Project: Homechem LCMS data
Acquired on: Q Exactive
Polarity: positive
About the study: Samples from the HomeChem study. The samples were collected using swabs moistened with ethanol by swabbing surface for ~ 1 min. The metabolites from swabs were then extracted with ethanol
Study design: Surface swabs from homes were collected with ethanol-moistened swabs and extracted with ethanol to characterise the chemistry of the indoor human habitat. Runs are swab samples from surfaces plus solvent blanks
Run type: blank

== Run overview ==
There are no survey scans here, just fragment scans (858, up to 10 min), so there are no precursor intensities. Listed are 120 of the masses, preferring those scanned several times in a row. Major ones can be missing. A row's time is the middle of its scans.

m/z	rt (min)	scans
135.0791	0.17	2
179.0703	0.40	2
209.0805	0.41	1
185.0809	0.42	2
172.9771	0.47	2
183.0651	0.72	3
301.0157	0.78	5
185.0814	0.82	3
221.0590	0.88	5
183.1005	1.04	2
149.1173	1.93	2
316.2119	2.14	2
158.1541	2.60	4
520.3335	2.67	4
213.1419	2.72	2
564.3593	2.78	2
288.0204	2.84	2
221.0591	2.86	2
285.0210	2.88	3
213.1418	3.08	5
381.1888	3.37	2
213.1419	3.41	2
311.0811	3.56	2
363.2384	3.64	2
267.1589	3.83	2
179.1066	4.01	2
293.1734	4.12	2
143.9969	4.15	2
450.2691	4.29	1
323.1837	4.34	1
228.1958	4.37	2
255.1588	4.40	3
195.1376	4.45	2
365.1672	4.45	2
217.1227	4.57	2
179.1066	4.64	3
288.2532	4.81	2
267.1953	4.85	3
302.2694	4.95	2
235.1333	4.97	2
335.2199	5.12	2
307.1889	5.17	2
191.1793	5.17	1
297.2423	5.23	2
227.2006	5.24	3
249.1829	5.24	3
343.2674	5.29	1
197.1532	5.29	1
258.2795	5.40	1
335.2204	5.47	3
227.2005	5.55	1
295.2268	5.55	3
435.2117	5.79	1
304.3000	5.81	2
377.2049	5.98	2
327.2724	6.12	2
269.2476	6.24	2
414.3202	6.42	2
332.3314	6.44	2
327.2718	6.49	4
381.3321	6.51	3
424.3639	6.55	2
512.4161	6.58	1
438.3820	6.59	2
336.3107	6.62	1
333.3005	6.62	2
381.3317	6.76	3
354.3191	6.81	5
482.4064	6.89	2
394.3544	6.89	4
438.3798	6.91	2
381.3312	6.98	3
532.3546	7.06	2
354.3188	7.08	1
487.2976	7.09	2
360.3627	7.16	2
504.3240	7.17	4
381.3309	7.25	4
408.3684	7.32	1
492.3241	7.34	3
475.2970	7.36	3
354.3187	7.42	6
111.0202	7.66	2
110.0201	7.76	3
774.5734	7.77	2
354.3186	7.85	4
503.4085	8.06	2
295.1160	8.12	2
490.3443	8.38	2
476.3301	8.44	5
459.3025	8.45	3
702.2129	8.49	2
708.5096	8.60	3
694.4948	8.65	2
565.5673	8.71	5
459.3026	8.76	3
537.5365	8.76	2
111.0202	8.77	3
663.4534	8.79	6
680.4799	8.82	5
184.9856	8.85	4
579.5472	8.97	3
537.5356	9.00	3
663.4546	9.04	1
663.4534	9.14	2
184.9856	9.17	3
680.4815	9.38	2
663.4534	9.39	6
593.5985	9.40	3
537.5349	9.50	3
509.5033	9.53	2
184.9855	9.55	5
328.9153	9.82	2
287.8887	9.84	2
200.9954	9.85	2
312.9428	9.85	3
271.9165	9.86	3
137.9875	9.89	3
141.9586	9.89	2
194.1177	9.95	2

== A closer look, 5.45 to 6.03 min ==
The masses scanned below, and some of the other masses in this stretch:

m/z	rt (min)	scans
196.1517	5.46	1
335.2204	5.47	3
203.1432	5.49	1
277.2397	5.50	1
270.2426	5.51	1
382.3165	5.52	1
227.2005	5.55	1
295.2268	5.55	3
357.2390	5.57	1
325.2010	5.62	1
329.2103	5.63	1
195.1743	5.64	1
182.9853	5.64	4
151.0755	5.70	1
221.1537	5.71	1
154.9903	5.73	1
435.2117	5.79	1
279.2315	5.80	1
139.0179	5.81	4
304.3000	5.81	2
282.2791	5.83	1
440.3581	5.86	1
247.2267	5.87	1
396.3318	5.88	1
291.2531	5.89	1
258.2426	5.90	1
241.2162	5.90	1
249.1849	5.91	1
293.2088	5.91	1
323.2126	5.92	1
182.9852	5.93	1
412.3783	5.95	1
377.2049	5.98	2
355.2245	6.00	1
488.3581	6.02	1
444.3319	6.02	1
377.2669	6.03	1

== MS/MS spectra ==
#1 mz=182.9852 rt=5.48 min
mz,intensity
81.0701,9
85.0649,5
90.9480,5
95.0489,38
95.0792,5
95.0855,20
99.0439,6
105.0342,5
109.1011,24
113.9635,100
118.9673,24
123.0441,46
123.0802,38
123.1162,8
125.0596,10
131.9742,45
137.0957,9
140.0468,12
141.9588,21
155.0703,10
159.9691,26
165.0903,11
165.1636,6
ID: Reads as iron adduct ion (FeC5H7N2O2+). A better scan would help confirm this. Confidence 0.86.

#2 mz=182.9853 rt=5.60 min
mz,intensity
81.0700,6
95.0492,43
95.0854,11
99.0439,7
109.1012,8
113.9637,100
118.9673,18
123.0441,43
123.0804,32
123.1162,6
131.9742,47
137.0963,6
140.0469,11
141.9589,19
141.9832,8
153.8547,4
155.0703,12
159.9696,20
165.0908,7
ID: Reads as iron adduct ion (FeC5H7N2O2+). A better scan would help confirm this. Confidence 0.86.

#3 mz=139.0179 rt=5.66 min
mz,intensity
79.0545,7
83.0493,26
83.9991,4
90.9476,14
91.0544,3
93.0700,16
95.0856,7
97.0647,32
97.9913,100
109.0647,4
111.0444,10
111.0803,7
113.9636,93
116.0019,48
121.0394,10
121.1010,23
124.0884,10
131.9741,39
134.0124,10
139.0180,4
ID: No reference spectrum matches. No confident formula.

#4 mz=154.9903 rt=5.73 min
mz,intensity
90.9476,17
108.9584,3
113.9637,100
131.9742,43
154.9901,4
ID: Reads as inorganic or metal-containing ion. Confidence 0.80.

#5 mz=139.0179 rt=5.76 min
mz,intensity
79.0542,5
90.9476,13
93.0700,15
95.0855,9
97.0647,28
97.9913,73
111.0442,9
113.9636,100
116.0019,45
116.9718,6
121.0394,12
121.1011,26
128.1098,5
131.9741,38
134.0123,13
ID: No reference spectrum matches. No confident formula.

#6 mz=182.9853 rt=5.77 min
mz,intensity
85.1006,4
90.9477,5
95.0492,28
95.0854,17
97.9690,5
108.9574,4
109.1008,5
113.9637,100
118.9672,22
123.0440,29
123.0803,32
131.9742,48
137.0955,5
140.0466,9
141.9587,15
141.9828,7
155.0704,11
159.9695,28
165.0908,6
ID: Reads as iron adduct ion (FeC5H7N2O2+). Confidence 0.88.

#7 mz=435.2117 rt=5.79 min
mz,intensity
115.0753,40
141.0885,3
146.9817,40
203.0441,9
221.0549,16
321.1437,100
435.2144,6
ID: Ion C18H37NaO8P+, likely [M+Na]+ of C18H37O8P; structure open. Confidence 0.98. Likely class: Organic phosphoric acids and derivatives.
Assigned peaks: 435.2144: C18H37NaO8P+ precursor; 321.1437: C12H27NaO6P+ loss of C6H10O2; 221.0549: C6H15NaO5P+; 203.0441: C6H13NaO4P+; 146.9817: C2H5NaO4P+; 115.0753: C6H11O2+
Possible structures for C18H37O8P [M+Na]+ (probability): bis(2-butoxyethyl) 2-(4-oxobutoxy)ethyl phosphate, CCCCOCCOP(=O)(OCCOCCCC)OCCOCCCC=O: 11%; CCCCOCCOP(=O)(OCCOCCCC)OCCOC(=O)CCC (in silico): 8%; CCCCOCCOP(=O)(OCCOCCCC)OCCOC(=O)C(C)C (in silico): 3%; none of these: 78%

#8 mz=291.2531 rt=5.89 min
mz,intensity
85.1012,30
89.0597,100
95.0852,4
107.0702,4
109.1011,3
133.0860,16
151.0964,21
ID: Ion C16H35O4+, likely [M+H]+ of C16H34O4; structure open. Confidence 0.99. Likely class: Organooxygen compounds.
Assigned peaks: 151.0964: C6H15O4+ loss of C10H20; 107.0702: C4H11O3+ loss of C12H24O; 95.0852: C7H11+; 85.1012: C6H13+

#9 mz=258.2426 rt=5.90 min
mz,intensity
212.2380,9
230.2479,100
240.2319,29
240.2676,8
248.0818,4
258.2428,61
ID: Ion C15H32NO2+, likely [M+H]+ of C15H31NO2; structure open. Confidence 0.94.
Assigned peaks: 258.2428: C15H32NO2+ precursor; 240.2319: C15H30NO+ loss of H2O; 230.2479: C14H32NO+ loss of CO; 212.2380: C14H30N+ loss of CH2O2

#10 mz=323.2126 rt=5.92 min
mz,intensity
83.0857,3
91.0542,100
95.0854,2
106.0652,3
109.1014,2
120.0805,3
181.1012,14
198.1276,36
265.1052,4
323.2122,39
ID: Ion C21H27N2O+, likely [M+H]+ of C21H26N2O; structure open. Confidence 0.99. Likely class: Benzene and substituted derivatives.
Assigned peaks: 323.2122: C21H27N2O+ precursor; 198.1276: C14H16N+ loss of C7H11NO; 181.1012: C14H13+ loss of C7H14N2O; 91.0542: C7H7+
Possible structures for C21H26N2O [M+H]+ (probability): 3-Cyclohexyl-1,1-dibenzylurea, O=C(NC1CCCCC1)N(Cc1ccccc1)Cc1ccccc1: 35%; none of these: 65%

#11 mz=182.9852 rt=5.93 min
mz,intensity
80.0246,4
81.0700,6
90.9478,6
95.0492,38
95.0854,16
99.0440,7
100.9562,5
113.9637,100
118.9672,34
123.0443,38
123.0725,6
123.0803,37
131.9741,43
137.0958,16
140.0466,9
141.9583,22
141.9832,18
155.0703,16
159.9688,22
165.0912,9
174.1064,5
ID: Reads as iron adduct ion (FeC5H7N2O2+). A better scan would help confirm this. Confidence 0.92.

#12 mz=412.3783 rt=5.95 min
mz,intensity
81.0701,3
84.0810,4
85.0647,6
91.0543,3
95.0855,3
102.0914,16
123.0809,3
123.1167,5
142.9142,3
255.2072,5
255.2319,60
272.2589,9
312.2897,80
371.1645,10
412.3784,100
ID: Ion C25H50NO3+, likely [M+H]+ of C25H49NO3; structure open. Confidence 0.90. Likely class: Fatty Acyls.
Assigned peaks: 412.3784: C25H50NO3+ precursor; 312.2897: C19H38NO2+ loss of C6H12O; 272.2589: C16H34NO2+ loss of C9H16O; 255.2319: C16H31O2+ loss of C9H19NO; 123.1167: C9H15+; 123.0809: C8H11O+; 102.0914: C5H12NO+; 85.0647: C5H9O+; 84.0810: C5H10N+; 81.0701: C6H9+
Possible structures for C25H49NO3 [M+H]+ (probability): CCCCCCCCCCCCCC(=O)OCCN1C(C)(C)CC(O)CC1(C)C (in silico): 18%; none of these: 82%

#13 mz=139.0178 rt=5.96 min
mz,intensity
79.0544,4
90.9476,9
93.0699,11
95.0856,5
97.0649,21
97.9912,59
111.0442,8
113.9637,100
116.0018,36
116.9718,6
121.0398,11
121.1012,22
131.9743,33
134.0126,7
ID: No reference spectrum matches. No confident formula.

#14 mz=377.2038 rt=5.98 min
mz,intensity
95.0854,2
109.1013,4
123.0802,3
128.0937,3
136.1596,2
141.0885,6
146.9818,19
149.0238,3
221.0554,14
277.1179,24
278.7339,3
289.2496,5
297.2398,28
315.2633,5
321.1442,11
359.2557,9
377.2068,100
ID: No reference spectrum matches. No confident formula. Fragments with one fitting formula: 109.1013 C8H13+, 95.0854 C7H11+.

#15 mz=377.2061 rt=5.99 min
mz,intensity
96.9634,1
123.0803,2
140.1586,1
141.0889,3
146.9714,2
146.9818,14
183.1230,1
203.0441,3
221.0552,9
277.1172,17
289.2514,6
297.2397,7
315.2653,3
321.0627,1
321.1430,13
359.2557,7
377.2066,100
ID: Ion C16H35NaO6P+, likely [M+Na]+ of C16H35O6P; structure open. Confidence 0.95. Likely class: Organic phosphoric acids and derivatives.
Assigned peaks: 377.2066: C16H35NaO6P+ precursor; 321.1430: C12H27NaO6P+ loss of C4H8; 297.2397: C16H34NaO3+ loss of HPO3; 277.1172: C10H23NaO5P+ loss of C6H12O; 221.0552: C6H15NaO5P+ loss of C10H20O; 203.0441: C6H13NaO4P+ loss of C10H22O2; 146.9818: C2H5NaO4P+; 141.0889: C6H14NaO2+; 123.0803: C8H11O+
Possible structures for C16H35O6P [M+Na]+ (probability): CCCCOCCOP(=O)(OCCCC)OCCOCCCC (in silico): 22%; none of these: 78%

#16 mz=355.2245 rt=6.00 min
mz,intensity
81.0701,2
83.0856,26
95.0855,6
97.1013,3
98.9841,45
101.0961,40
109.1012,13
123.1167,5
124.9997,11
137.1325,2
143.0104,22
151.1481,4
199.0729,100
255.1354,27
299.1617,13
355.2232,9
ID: Ion C16H36O6P+, likely [M+H]+ of C16H35O6P; structure open. Confidence 0.98. Likely class: Organic phosphoric acids and derivatives.
Assigned peaks: 355.2232: C16H36O6P+ precursor; 299.1617: C12H28O6P+ loss of C4H8; 255.1354: C10H24O5P+ loss of C6H12O; 199.0729: C6H16O5P+ loss of C10H20O; 151.1481: C11H19+; 143.0104: C2H8O5P+; 124.9997: C2H6O4P+; 123.1167: C9H15+; 109.1012: C8H13+; 101.0961: C6H13O+; 98.9841: H4O4P+; 95.0855: C7H11+; 83.0856: C6H11+
Possible structures for C16H35O6P [M+H]+ (probability): CCCCOCCOP(=O)(OCCCC)OCCOCCCC (in silico): 22%; none of these: 78%

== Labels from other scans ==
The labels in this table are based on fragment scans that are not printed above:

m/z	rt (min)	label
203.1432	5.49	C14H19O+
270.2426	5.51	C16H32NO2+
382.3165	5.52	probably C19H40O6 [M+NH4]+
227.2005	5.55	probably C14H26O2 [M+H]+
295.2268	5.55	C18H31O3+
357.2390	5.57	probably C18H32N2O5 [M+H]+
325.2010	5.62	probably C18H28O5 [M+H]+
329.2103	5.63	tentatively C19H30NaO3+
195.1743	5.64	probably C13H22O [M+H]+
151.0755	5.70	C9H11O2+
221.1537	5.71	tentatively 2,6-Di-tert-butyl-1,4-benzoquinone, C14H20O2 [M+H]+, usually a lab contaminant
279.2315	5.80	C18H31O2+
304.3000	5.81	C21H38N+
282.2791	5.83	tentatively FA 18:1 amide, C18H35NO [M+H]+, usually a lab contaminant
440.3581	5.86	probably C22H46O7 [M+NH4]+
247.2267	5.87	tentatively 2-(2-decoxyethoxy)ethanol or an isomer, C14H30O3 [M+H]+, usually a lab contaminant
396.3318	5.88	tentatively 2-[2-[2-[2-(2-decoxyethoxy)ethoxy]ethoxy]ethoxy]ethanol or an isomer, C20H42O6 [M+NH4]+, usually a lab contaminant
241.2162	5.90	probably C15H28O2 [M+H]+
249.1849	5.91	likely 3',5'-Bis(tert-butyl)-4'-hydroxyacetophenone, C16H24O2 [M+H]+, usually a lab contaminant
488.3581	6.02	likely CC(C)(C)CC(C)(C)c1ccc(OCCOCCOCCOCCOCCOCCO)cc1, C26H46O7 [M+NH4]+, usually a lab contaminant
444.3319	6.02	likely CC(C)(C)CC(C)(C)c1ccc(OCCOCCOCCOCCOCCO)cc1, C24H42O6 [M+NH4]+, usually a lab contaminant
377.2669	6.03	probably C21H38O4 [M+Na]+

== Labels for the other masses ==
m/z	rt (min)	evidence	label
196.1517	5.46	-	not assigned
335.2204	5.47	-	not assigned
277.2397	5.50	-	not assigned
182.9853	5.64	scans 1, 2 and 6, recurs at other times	probably an iron adduct ion (perhaps background, or a peak's tail)
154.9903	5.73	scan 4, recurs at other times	probably an inorganic or metal-containing ion (perhaps background, or a peak's tail)
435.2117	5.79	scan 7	probably C18H37O8P [M+Na]+
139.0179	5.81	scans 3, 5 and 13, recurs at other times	not assigned (perhaps background, or a peak's tail)
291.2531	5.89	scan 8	probably C16H34O4 [M+H]+
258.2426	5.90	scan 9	probably C15H31NO2 [M+H]+
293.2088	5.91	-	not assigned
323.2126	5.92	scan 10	probably C21H26N2O [M+H]+
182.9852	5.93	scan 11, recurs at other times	probably an iron adduct ion (perhaps background, or a peak's tail)
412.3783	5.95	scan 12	probably C25H49NO3 [M+H]+
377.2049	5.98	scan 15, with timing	probably [M+Na]+ of the molecule that gives 355.2245 (C16H35O6P)
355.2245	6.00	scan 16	probably C16H35O6P [M+H]+

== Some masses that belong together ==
- At 6.00 min, 2 masses probably come from one molecule, C16H35O6P: 355.2245 [M+H]+ and 377.2049 [M+Na]+.